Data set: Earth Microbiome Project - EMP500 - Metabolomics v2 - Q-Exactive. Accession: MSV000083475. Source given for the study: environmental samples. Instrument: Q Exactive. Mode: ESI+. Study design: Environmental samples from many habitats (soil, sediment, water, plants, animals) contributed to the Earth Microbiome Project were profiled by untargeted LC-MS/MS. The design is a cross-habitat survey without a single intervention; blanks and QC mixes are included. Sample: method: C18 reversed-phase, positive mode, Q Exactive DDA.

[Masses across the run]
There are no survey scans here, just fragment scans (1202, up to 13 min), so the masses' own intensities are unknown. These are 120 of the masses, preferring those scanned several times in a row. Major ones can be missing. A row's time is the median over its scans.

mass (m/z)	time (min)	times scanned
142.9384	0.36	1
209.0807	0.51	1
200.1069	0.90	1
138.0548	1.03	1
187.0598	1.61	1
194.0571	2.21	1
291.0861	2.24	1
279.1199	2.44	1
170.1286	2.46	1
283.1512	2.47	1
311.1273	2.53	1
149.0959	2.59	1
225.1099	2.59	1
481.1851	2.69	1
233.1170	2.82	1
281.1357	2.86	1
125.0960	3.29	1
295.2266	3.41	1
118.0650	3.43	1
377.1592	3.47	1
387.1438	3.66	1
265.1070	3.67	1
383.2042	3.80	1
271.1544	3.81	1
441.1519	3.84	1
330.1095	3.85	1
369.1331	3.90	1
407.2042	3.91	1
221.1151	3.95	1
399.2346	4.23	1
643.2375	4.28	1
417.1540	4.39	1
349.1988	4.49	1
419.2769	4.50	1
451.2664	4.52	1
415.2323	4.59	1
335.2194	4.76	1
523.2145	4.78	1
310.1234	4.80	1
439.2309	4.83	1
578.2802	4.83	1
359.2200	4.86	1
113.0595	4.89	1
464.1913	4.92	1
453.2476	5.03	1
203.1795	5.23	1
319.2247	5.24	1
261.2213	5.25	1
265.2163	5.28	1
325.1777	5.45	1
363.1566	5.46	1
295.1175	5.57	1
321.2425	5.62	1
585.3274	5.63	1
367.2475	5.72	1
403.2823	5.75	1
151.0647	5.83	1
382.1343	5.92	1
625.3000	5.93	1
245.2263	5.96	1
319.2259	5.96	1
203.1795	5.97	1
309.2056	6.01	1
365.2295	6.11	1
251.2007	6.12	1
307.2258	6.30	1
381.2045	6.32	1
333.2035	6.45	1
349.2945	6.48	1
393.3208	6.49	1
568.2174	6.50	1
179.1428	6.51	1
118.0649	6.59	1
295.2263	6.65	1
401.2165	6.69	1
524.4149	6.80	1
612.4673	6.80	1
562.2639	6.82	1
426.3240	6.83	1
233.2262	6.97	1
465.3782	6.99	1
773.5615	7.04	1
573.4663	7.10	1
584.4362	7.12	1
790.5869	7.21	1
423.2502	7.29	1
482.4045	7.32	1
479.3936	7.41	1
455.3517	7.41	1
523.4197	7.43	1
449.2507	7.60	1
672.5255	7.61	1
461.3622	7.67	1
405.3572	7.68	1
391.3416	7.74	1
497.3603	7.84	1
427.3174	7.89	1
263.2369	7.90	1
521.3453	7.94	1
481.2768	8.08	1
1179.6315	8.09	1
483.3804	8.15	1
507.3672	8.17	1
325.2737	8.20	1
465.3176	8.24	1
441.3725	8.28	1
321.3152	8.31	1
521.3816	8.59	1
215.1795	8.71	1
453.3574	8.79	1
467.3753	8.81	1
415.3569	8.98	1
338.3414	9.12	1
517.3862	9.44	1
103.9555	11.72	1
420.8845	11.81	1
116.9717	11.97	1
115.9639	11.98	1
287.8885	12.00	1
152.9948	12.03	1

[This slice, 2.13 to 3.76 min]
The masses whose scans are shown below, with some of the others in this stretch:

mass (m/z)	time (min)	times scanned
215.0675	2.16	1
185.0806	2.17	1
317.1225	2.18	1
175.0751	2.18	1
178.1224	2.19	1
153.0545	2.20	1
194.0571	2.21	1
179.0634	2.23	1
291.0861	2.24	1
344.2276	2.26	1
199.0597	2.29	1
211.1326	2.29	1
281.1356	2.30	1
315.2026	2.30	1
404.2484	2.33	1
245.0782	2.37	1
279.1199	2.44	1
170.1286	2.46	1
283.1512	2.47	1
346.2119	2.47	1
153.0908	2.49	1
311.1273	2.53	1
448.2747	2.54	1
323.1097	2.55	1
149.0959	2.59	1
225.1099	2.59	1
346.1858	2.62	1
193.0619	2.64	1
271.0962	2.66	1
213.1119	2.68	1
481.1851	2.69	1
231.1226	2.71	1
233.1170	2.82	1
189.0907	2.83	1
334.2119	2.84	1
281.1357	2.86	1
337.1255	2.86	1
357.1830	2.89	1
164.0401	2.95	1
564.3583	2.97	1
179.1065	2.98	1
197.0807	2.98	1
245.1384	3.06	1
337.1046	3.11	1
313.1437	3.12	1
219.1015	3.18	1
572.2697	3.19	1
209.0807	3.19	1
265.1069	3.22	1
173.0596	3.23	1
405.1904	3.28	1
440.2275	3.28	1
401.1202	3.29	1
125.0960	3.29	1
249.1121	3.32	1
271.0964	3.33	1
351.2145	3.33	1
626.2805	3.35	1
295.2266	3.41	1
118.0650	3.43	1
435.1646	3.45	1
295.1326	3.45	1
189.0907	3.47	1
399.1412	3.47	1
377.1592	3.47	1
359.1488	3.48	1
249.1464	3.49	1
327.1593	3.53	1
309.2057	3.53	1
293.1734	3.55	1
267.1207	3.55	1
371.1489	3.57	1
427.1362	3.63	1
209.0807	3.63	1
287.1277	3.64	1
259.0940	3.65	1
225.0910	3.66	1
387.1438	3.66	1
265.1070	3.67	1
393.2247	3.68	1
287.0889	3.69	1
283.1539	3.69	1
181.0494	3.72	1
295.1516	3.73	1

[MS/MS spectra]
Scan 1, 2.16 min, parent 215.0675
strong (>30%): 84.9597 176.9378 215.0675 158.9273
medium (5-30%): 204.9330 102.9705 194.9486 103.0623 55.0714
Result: Ion formula C11H12NaO3+; adduct and structure open. Another ion of the same compound would help confirm this.

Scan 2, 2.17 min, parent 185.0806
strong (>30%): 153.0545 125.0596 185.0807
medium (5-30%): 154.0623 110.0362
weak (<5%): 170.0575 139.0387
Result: [M+H]+, C9H12O4, COc1cc(O)cc(OC)c1OC, 3,4,5-Trimethoxyphenol [level 2] A positional isomer or stereoisomer could give the same spectrum. Compound class: Benzenoids / Phenols.
Peak assignments:
- m/z 185.0807 precursor
- m/z 154.0623 C8H10O3+•
- m/z 153.0545 C8H9O3+ (loss of CH4O)
- m/z 139.0387 C7H7O3+ (loss of C2H6O)
- m/z 125.0596 C7H9O2+ (loss of C2H4O2)

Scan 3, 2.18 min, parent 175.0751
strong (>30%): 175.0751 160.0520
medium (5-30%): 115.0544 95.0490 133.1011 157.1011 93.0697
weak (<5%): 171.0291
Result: Likely formula C11H10O2 ([M+H]+, ion C11H11O2+). (p = 0.78).
Candidates for C11H10O2 [M+H]+, with the chance of each:
- 6-ethenyl-4-methoxy-2-benzofuran, C=Cc1cc(OC)c2cocc2c1: 0.20
- 3-methylnaphthalene-2,7-diol, Cc1cc2ccc(O)cc2cc1O: 0.07
- 7-methylnaphthalene-1,6-diol, Cc1cc2c(O)cccc2cc1O: 0.06
- something else: 0.67
Peak assignments:
- m/z 175.0751 precursor
- m/z 160.0520 C10H8O2+•
- m/z 115.0544 C9H7+ (loss of C2H4O2)
- m/z 95.0490 C6H7O+ (loss of C5H4O)
- m/z 93.0697 C7H9+ (loss of C4H2O2)

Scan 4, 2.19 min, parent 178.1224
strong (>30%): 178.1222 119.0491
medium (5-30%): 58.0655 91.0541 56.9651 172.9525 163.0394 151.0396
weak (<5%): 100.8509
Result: Ion formula C11H16NO+; adduct and structure open. (p = 1.00).
Candidates for C11H16NO [M]+, with the chance of each:
- (3-formylphenyl)methyl-trimethylazanium, C[N+](C)(C)Cc1cccc(C=O)c1: 0.34
- (2-formylphenyl)methyl-trimethylazanium, C[N+](C)(C)Cc1ccccc1C=O: 0.27
- trimethyl(phenacyl)azanium, C[N+](C)(C)CC(=O)c1ccccc1: 0.16
- (4-formylphenyl)methyl-trimethylazanium, C[N+](C)(C)Cc1ccc(C=O)cc1: 0.04
- something else: 0.19
Peak assignments:
- m/z 178.1222 precursor
- m/z 119.0491 C8H7O+ (loss of C3H9N)
- m/z 91.0541 C7H7+ (loss of C4H9NO)
- m/z 58.0655 C3H8N+ (loss of C8H8O)

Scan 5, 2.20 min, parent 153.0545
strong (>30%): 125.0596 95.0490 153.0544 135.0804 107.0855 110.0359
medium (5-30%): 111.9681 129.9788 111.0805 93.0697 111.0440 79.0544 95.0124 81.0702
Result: Ion formula C8H9O3+; adduct and structure open. May be an in-source fragment. (p = 1.00).
Peak assignments:
- m/z 153.0544 precursor
- m/z 125.0596 C7H9O2+ (loss of CO)
- m/z 111.0440 C6H7O2+ (loss of C2H2O)
- m/z 110.0359 C6H6O2+•
- m/z 95.0490 C6H7O+ (loss of C2H2O2)
- m/z 95.0124 C5H3O2+ (loss of C3H6O)
- m/z 81.0702 C6H9+ (loss of C2O3)
- m/z 79.0544 C6H7+ (loss of C2H2O3)

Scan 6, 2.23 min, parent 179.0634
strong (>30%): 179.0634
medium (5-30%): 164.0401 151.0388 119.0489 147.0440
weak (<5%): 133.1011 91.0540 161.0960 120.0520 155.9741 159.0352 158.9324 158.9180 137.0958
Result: Small ions: 91.0540 C7H7+.

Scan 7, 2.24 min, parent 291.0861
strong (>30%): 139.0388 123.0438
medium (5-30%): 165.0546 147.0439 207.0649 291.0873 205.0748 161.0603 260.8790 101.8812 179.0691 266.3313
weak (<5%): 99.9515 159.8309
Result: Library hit: epicatechin; C15H14O6; [M+H]+; Oc1cc(O)c2c(c1)OC(c1ccc(O)c(O)c1)C(O)C2. Could also be 3`,4,4`,5,7-Pentahydroxyflavan (Oc1cc(O)c2c(c1)OC(c1ccc(O)c(O)c1)CC2O). Class: Flavonoids.
Peak assignments:
- m/z 291.0873 precursor
- m/z 207.0649 C11H11O4+ (loss of C4H4O2)
- m/z 165.0546 C9H9O3+ (loss of C6H6O3)
- m/z 161.0603 C10H9O2+ (loss of C5H6O4)
- m/z 147.0439 C9H7O2+ (loss of C6H8O4)
- m/z 139.0388 C7H7O3+ (loss of C8H8O3)
- m/z 123.0438 C7H7O2+ (loss of C8H8O4)

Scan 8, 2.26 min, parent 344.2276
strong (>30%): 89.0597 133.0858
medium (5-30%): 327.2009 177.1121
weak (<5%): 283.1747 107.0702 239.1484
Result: heptaethylene glycol, OCCOCCOCCOCCOCCOCCOCCO; C14H30O8, [M+NH4]+. No standard was run. (p = 0.96). Class: Organooxygen compounds.
Candidates for C14H30O8 [M+NH4]+, with the chance of each:
- heptaethylene glycol, OCCOCCOCCOCCOCCOCCOCCO: 0.96
- something else: 0.04
Peak assignments:
- m/z 327.2009 C14H31O8+ (loss of NH3)
- m/z 177.1121 C8H17O4+
- m/z 133.0858 C6H13O3+
- m/z 89.0597 C4H9O2+

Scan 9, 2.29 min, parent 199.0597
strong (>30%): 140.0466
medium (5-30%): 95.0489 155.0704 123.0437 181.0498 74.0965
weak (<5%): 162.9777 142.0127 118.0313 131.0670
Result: Neutral formula C9H10O5 ([M+H]+); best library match Syringic acid, SMILES COc1cc(C(=O)O)cc(OC)c1O.
Peak assignments:
- m/z 181.0498 C9H9O4+ (loss of H2O)
- m/z 155.0704 C8H11O3+ (loss of CO2)
- m/z 140.0466 C7H8O3+•
- m/z 123.0437 C7H7O2+ (loss of C2H4O3)
- m/z 95.0489 C6H7O+ (loss of C3H4O4)

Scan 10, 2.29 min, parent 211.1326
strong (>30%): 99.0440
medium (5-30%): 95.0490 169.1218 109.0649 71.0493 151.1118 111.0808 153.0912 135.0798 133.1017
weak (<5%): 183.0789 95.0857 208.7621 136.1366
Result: Ion formula C12H19O3+; adduct and structure open. (p = 1.00).
Peak assignments:
- m/z 169.1218 C10H17O2+ (loss of C2H2O)
- m/z 153.0912 C9H13O2+ (loss of C3H6O)
- m/z 151.1118 C10H15O+ (loss of C2H4O2)
- m/z 135.0798 C9H11O+ (loss of C3H8O2)
- m/z 133.1017 C10H13+ (loss of C2H6O3)
- m/z 111.0808 C7H11O+ (loss of C5H8O2)
- m/z 109.0649 C7H9O+ (loss of C5H10O2)
- m/z 99.0440 C5H7O2+ (loss of C7H12O)
- m/z 95.0857 C7H11+ (loss of C5H8O3)
- m/z 95.0490 C6H7O+ (loss of C6H12O2)
- m/z 71.0493 C4H7O+ (loss of C8H12O2)

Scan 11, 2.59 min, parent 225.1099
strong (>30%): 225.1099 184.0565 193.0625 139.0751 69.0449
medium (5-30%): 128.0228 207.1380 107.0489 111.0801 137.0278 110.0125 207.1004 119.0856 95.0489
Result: Neutral losses: H2O to 207.1004. Small ions: 111.0801 C7H11O+, 107.0489 C7H7O+, 95.0489 C6H7O+, 69.0449 C3H5N2+.

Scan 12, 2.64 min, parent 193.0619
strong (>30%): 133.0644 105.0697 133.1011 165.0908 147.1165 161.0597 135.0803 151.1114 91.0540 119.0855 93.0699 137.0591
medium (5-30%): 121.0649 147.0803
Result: Small ions: 121.0649 C8H9O+, 105.0697 C8H9+, 93.0699 C7H9+, 91.0540 C7H7+. Commonly read as 91.0540 (benzyl or tropylium), though other structures fit.

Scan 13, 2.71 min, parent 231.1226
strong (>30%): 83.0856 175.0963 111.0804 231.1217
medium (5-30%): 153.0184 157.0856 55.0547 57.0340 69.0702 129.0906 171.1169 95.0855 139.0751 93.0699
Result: Likely formula C11H18O5 ([M+H]+, ion C11H19O5+). (p = 0.85).
Candidates for C11H18O5 [M+H]+, with the chance of each:
- 8-(oxiran-2-ylmethoxy)-8-oxooctanoic acid, O=C(O)CCCCCCC(=O)OCC1CO1: 0.29
- something else: 0.71
Peak assignments:
- m/z 231.1217 precursor
- m/z 175.0963 C8H15O4+ (loss of C3H4O)
- m/z 157.0856 C8H13O3+ (loss of C3H6O2)
- m/z 139.0751 C8H11O2+ (loss of C3H8O3)
- m/z 129.0906 C7H13O2+ (loss of C4H6O3)
- m/z 111.0804 C7H11O+ (loss of C4H8O4)
- m/z 95.0855 C7H11+ (loss of C4H8O5)
- m/z 93.0699 C7H9+ (loss of C4H10O5)
- m/z 83.0856 C6H11+ (loss of C5H8O5)
- m/z 69.0702 C5H9+ (loss of C6H10O5)
- m/z 57.0340 C3H5O+ (loss of C8H14O4)
- m/z 55.0547 C4H7+ (loss of C7H12O5)

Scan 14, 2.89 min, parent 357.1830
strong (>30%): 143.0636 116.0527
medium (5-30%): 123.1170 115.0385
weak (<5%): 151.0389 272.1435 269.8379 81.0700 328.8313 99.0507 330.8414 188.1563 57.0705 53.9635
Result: Small ions: 123.1170 C9H15+, 115.0385 C5H7O3+. Ranked ion formulas (unconfirmed): C17H29N2O4S+, score 0.13.

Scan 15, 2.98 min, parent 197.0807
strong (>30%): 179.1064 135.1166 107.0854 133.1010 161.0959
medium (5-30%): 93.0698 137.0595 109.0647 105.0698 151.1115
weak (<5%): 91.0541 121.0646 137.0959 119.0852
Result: Ion formula C10H13O4+; adduct and structure open. This scan alone may not settle the call. Much of the strong signal is not assigned to this ion.

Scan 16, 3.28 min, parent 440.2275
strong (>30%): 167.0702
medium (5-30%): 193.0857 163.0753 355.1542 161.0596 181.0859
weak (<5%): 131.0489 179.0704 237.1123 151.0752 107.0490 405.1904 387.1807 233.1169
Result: Tentatively 5,5'-Dimethoxysecoisolariciresinol, COc1cc(CC(CO)C(CO)Cc2cc(OC)c(O)c(OC)c2)cc(OC)c1O (C22H30O8, [M+NH4]+). (p = 0.54). Class: Dibenzylbutane lignans.
Candidates for C22H30O8 [M+NH4]+, with the chance of each:
- 5,5'-Dimethoxysecoisolariciresinol, COc1cc(CC(CO)C(CO)Cc2cc(OC)c(O)c(OC)c2)cc(OC)c1O: 0.54
- something else: 0.46
Peak assignments:
- m/z 355.1542 C21H23O5+
- m/z 237.1123 C13H17O4+
- m/z 193.0857 C11H13O3+
- m/z 181.0859 C10H13O3+
- m/z 179.0704 C10H11O3+
- m/z 167.0702 C9H11O3+
- m/z 163.0753 C10H11O2+
- m/z 161.0596 C10H9O2+
- m/z 151.0752 C9H11O2+
- m/z 131.0489 C9H7O+
- m/z 107.0490 C7H7O+

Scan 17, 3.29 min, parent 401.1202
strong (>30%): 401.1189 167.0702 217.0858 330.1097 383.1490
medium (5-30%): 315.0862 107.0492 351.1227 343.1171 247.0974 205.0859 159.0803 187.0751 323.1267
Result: Reads as metal adduct ion. (p = 0.50)

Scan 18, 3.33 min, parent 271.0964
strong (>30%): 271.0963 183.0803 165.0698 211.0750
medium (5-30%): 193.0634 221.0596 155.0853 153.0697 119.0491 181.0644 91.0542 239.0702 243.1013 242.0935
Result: Tentatively COc1cc(C=Cc2ccc(O)c(C=O)c2)ccc1O or a related isomer (C16H14O4, [M+H]+). (p = 0.50). Class: Stilbenes.
Candidates for C16H14O4 [M+H]+, with the chance of each:
- COc1cc(C=Cc2ccc(O)c(C=O)c2)ccc1O: 0.12
- COc1cc(C=Cc2ccc(O)cc2)cc(C=O)c1O (in silico): 0.05
- something else: 0.83
Peak assignments:
- m/z 271.0963 precursor
- m/z 243.1013 C15H15O3+ (loss of CO)
- m/z 242.0935 C15H14O3+•
- m/z 239.0702 C15H11O3+ (loss of CH4O)
- m/z 221.0596 C15H9O2+
- m/z 211.0750 C14H11O2+ (loss of C2H4O2)
- m/z 183.0803 C13H11O+ (loss of C3H4O3)
- m/z 181.0644 C13H9O+ (loss of C3H6O3)
- m/z 165.0698 C13H9+ (loss of C3H6O4)
- m/z 155.0853 C12H11+ (loss of C4H4O4)
- m/z 153.0697 C12H9+ (loss of C4H6O4)
- m/z 119.0491 C8H7O+ (loss of C8H8O3)
- m/z 91.0542 C7H7+ (loss of C9H8O4)

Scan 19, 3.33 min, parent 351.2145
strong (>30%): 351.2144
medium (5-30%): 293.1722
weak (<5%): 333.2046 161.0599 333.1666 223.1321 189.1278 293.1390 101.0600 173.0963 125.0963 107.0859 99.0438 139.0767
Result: Likely formula C18H32O5 ([M+Na]+, ion C18H32NaO5+). (p = 0.84).
Peak assignments:
- m/z 351.2144 precursor
- m/z 333.2046 C18H30NaO4+ (loss of H2O)
- m/z 293.1722 C15H26NaO4+ (loss of C3H6O)
- m/z 223.1321 C13H19O3+
- m/z 189.1278 C13H17O+
- m/z 173.0963 C12H13O+
- m/z 161.0599 C10H9O2+
- m/z 125.0963 C8H13O+
- m/z 107.0859 C8H11+
- m/z 101.0600 C5H9O2+
- m/z 99.0438 C5H7O2+

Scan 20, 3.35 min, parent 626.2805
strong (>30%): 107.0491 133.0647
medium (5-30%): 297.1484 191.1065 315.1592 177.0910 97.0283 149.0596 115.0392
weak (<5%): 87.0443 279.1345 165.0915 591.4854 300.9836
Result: Likely formula C30H40O13 ([M+NH4]+, ion C30H44NO13+). (p = 0.98). Class: Diarylheptanoids.
Candidates for C30H40O13 [M+NH4]+, with the chance of each:
- O=C(CCc1ccc(O)cc1)CC(CCc1ccc(O)cc1)OC1OC(CO)C(O)C(O)C1OC1OCC(O)(CO)C1O: 0.05
- O=C(CCc1ccc(O)cc1)CC(CCc1ccc(O)cc1)OC1OC(COC2OC(CO)C(O)C2O)C(O)C(O)C1O: 0.04
- O=C(CCc1ccc(O)cc1)CC(CCc1ccc(O)cc1)OC1OC(COC2OCC(O)(CO)C2O)C(O)C(O)C1O: 0.04
- O=C(CCc1ccc(O)cc1)CC(CCc1ccc(O)cc1)OC1OCC(O)C(OC2OC(CO)C(O)C(O)C2O)C1O: 0.03
- something else: 0.84
Peak assignments:
- m/z 315.1592 C19H23O4+
- m/z 297.1484 C19H21O3+
- m/z 191.1065 C12H15O2+
- m/z 177.0910 C11H13O2+
- m/z 149.0596 C9H9O2+
- m/z 133.0647 C9H9O+
- m/z 115.0392 C5H7O3+
- m/z 107.0491 C7H7O+
- m/z 97.0283 C5H5O2+
- m/z 87.0443 C4H7O2+

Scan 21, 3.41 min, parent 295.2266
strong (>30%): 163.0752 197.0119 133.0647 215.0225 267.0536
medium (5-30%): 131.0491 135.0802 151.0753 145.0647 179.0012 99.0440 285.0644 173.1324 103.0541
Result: Likely formula C18H30O3 ([M+H]+, ion C18H31O3+). Much of the strong signal is not assigned to this ion.

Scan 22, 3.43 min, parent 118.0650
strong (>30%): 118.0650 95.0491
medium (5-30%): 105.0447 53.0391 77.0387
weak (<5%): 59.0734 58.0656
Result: Ion formula probably C8H8N+.

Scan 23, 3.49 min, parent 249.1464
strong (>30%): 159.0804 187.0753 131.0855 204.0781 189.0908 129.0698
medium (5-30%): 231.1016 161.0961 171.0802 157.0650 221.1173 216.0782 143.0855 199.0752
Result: Unassigned.

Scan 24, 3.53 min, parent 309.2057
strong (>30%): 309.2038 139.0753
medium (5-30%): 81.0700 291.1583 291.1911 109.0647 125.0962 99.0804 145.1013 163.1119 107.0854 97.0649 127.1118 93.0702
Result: Small ions: 163.1119 C11H15O+, 145.1013 C11H13+, 139.0753 C8H11O2+, 127.1118 C8H15O+, 125.0962 C8H13O+, 109.0647 C7H9O+, 107.0854 C8H11+, 99.0804 C6H11O+, 97.0649 C6H9O+, 93.0702 C7H9+, 81.0700 C6H9+.

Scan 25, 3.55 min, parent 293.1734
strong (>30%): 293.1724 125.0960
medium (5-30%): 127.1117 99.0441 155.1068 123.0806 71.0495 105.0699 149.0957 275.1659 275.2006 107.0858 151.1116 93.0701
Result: Small ions: 155.1068 C9H15O2+, 151.1116 C10H15O+, 149.0957 C10H13O+, 127.1117 C8H15O+, 125.0960 C8H13O+, 123.0806 C8H11O+, 107.0858 C8H11+, 105.0699 C8H9+, 99.0441 C5H7O2+, 93.0701 C7H9+, 71.0495 C4H7O+.

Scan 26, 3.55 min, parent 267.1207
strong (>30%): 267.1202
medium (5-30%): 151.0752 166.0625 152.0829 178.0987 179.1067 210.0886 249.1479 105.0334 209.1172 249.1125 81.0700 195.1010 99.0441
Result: Small ions: 99.0441 C5H7O2+, 81.0700 C6H9+.

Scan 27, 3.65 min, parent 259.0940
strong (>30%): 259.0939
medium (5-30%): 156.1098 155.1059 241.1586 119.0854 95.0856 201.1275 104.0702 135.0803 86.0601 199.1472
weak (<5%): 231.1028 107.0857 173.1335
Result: Ion formula probably C13H16NaO4+. Another ion of the same compound would help confirm this.

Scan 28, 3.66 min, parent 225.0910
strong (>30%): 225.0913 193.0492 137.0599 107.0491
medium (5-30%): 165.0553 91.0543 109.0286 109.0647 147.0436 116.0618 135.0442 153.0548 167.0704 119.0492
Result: Ion formula probably C15H13O2+. (p = 0.87).
Candidates for C15H12O2 [M+H]+, with the chance of each:
- Isoflavanone, O=C1c2ccccc2OCC1c1ccccc1: 0.10
- something else: 0.90
Peak assignments:
- m/z 225.0913 precursor
- m/z 147.0436 C9H7O2+ (loss of C6H6)
- m/z 137.0599 C8H9O2+ (loss of C7H4)
- m/z 135.0442 C8H7O2+ (loss of C7H6)
- m/z 119.0492 C8H7O+ (loss of C7H6O)
- m/z 116.0618 C9H8+•
- m/z 109.0647 C7H9O+ (loss of C8H4O)
- m/z 109.0286 C6H5O2+ (loss of C9H8)
- m/z 107.0491 C7H7O+ (loss of C8H6O)
- m/z 91.0543 C7H7+ (loss of C8H6O2)

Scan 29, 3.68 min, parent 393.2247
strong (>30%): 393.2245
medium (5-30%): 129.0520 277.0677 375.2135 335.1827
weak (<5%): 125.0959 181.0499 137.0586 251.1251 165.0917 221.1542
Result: Likely formula C20H34O6 ([M+Na]+, ion C20H34NaO6+). This scan alone may not settle the call. (p = 0.86).
Peak assignments:
- m/z 393.2245 precursor
- m/z 375.2135 C20H32NaO5+ (loss of H2O)
- m/z 335.1827 C17H28NaO5+ (loss of C3H6O)
- m/z 251.1251 C12H20NaO4+ (loss of C8H14O2)
- m/z 221.1542 C14H21O2+ (loss of C6H13NaO4)
- m/z 181.0499 C9H9O4+
- m/z 165.0917 C10H13O2+
- m/z 137.0586 C8H9O2+
- m/z 129.0520 C4H10NaO3+
- m/z 125.0959 C8H13O+

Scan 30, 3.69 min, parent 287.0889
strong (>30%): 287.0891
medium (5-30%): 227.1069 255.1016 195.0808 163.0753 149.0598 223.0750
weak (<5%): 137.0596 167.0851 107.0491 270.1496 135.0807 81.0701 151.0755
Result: Likely formula C14H16O5 ([M+Na]+, ion C14H16NaO5+). Another ion of the same compound would help confirm this. (p = 0.73).
Peak assignments:
- m/z 287.0891 precursor
- m/z 195.0808 C14H11O+
- m/z 167.0851 C13H11+
- m/z 163.0753 C10H11O2+ (loss of C4H5NaO3)
- m/z 151.0755 C9H11O2+ (loss of C5H5NaO3)
- m/z 149.0598 C9H9O2+ (loss of C5H7NaO3)
- m/z 137.0596 C8H9O2+ (loss of C6H7NaO3)
- m/z 135.0807 C9H11O+ (loss of C5H5NaO4)
- m/z 107.0491 C7H7O+ (loss of C7H9NaO4)
- m/z 81.0701 C6H9+

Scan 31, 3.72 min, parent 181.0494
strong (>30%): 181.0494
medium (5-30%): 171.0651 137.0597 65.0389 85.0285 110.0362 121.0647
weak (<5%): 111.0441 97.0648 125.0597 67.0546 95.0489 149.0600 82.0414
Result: Tentatively Syringic acid, COc1cc(C(=O)O)cc(OC)c1O (C9H10O5, [M+H-H2O]+). (p = 0.55).
Candidates for C9H10O5 [M+H-H2O]+, with the chance of each:
- Syringic acid, COc1cc(C(=O)O)cc(OC)c1O: 0.55
- 3-Hydroxy-4,5-dimethoxybenzoic acid, COc1cc(C(=O)O)cc(O)c1OC: 0.05
- something else: 0.40
Peak assignments:
- m/z 181.0494 precursor
- m/z 137.0597 C8H9O2+ (loss of CO2)
- m/z 125.0597 C7H9O2+ (loss of C2O2)
- m/z 111.0441 C6H7O2+ (loss of C3H2O2)
- m/z 110.0362 C6H6O2+•
- m/z 97.0648 C6H9O+ (loss of C3O3)
- m/z 95.0489 C6H7O+ (loss of C3H2O3)
- m/z 85.0285 C4H5O2+ (loss of C5H4O2)
- m/z 67.0546 C5H7+ (loss of C4H2O4)
- m/z 65.0389 C5H5+ (loss of C4H4O4)

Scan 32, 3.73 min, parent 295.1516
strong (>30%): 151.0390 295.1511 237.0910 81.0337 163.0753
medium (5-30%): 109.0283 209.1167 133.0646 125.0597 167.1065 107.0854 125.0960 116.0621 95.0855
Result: Ion formula probably C14H24NaO5+. Another ion of the same compound would help confirm this. (p = 0.81).
Peak assignments:
- m/z 295.1511 precursor
- m/z 209.1167 C12H17O3+
- m/z 167.1065 C10H15O2+ (loss of C4H9NaO3)
- m/z 151.0390 C8H7O3+
- m/z 133.0646 C9H9O+
- m/z 125.0960 C8H13O+ (loss of C6H11NaO4)
- m/z 125.0597 C7H9O2+ (loss of C7H15NaO3)
- m/z 116.0621 C9H8+•
- m/z 109.0283 C6H5O2+
- m/z 107.0854 C8H11+ (loss of C6H13NaO5)
- m/z 95.0855 C7H11+
- m/z 81.0337 C5H5O+

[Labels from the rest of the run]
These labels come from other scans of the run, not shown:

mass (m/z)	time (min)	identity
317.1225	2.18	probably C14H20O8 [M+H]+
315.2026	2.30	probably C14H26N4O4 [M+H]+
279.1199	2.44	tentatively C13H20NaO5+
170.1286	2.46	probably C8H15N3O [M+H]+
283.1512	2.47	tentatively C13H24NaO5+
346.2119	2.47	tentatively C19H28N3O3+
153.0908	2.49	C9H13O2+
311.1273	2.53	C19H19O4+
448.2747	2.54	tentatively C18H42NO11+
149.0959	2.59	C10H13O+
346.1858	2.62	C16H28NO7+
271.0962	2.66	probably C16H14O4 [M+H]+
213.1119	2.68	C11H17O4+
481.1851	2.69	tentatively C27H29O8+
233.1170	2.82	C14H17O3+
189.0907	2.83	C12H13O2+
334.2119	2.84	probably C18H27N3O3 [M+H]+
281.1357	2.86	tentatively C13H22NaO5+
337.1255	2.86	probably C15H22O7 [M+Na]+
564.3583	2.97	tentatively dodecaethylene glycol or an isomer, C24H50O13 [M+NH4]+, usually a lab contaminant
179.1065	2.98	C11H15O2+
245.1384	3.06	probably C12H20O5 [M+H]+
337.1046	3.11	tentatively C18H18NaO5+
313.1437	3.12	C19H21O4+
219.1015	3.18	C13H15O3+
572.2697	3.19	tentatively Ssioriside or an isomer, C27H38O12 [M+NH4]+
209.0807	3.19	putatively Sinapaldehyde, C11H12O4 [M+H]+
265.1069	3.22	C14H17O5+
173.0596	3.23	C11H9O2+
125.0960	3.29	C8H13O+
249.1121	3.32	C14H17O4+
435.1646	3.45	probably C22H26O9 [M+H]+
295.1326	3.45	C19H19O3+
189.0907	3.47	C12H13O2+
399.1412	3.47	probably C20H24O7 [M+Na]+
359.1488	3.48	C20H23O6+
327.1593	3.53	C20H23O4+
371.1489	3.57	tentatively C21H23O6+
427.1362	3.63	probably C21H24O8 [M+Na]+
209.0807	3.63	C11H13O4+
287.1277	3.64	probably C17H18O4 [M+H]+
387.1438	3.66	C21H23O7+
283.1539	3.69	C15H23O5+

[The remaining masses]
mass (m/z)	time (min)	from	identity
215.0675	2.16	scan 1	probably C11H12NaO3+
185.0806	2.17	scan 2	putatively 3,4,5-Trimethoxyphenol, C9H12O4 [M+H]+
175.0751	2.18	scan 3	probably C11H10O2 [M+H]+
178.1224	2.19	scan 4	C11H16NO+
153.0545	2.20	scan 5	C8H9O3+
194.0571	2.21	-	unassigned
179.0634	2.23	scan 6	unassigned
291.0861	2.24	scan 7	putatively epicatechin or an isomer, C15H14O6 [M+H]+
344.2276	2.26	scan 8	heptaethylene glycol, C14H30O8 [M+NH4]+, usually a lab contaminant
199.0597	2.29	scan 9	putatively Syringic acid, C9H10O5 [M+H]+
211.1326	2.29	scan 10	C12H19O3+
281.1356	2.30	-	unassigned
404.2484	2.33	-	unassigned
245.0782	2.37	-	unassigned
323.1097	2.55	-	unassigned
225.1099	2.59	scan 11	unassigned
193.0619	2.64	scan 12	unassigned
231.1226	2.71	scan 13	probably C11H18O5 [M+H]+
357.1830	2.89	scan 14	unassigned
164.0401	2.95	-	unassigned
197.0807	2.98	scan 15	probably C10H13O4+ (the spectrum may be mixed)
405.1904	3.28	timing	probably [M+H-H2O]+ of the molecule that gives 440.2275 (tentatively 5,5'-Dimethoxysecoisolariciresinol)
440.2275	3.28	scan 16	tentatively 5,5'-Dimethoxysecoisolariciresinol, C22H30O8 [M+NH4]+
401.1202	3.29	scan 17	probably a metal adduct ion
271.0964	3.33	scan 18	tentatively COc1cc(C=Cc2ccc(O)c(C=O)c2)ccc1O or an isomer, C16H14O4 [M+H]+
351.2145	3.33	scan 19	probably C18H32O5 [M+Na]+
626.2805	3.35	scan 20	probably C30H40O13 [M+NH4]+
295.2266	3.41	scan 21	probably C18H30O3 [M+H]+ (the spectrum may be mixed)
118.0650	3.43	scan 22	tentatively C8H8N+
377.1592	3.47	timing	probably [M+H]+ of the molecule that gives 399.1412 (C20H24O7)
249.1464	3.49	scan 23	unassigned
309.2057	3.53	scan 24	unassigned
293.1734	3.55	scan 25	unassigned
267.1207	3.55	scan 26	unassigned
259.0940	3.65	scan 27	tentatively C13H16NaO4+
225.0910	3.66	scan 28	tentatively C15H13O2+
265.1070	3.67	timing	probably [M+H]+ of the molecule that gives 287.0889 (C14H16O5)
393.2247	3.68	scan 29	probably C20H34O6 [M+Na]+
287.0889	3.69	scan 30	probably C14H16O5 [M+Na]+
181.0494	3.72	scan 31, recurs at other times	tentatively Syringic acid, C9H10O5 [M+H-H2O]+ (perhaps background, or a peak's tail)
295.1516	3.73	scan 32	tentatively C14H24NaO5+

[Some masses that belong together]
- At 3.28 min, 2 masses probably come from one molecule, tentatively 5,5'-Dimethoxysecoisolariciresinol (C22H30O8): 440.2275 [M+NH4]+ and 405.1904 [M+H-H2O]+.
- At 3.47 min, 2 masses probably come from one molecule, C20H24O7: 399.1412 [M+Na]+ and 377.1592 [M+H]+.
- At 3.69 min, 2 masses probably come from one molecule, C14H16O5: 287.0889 [M+Na]+ and 265.1070 [M+H]+.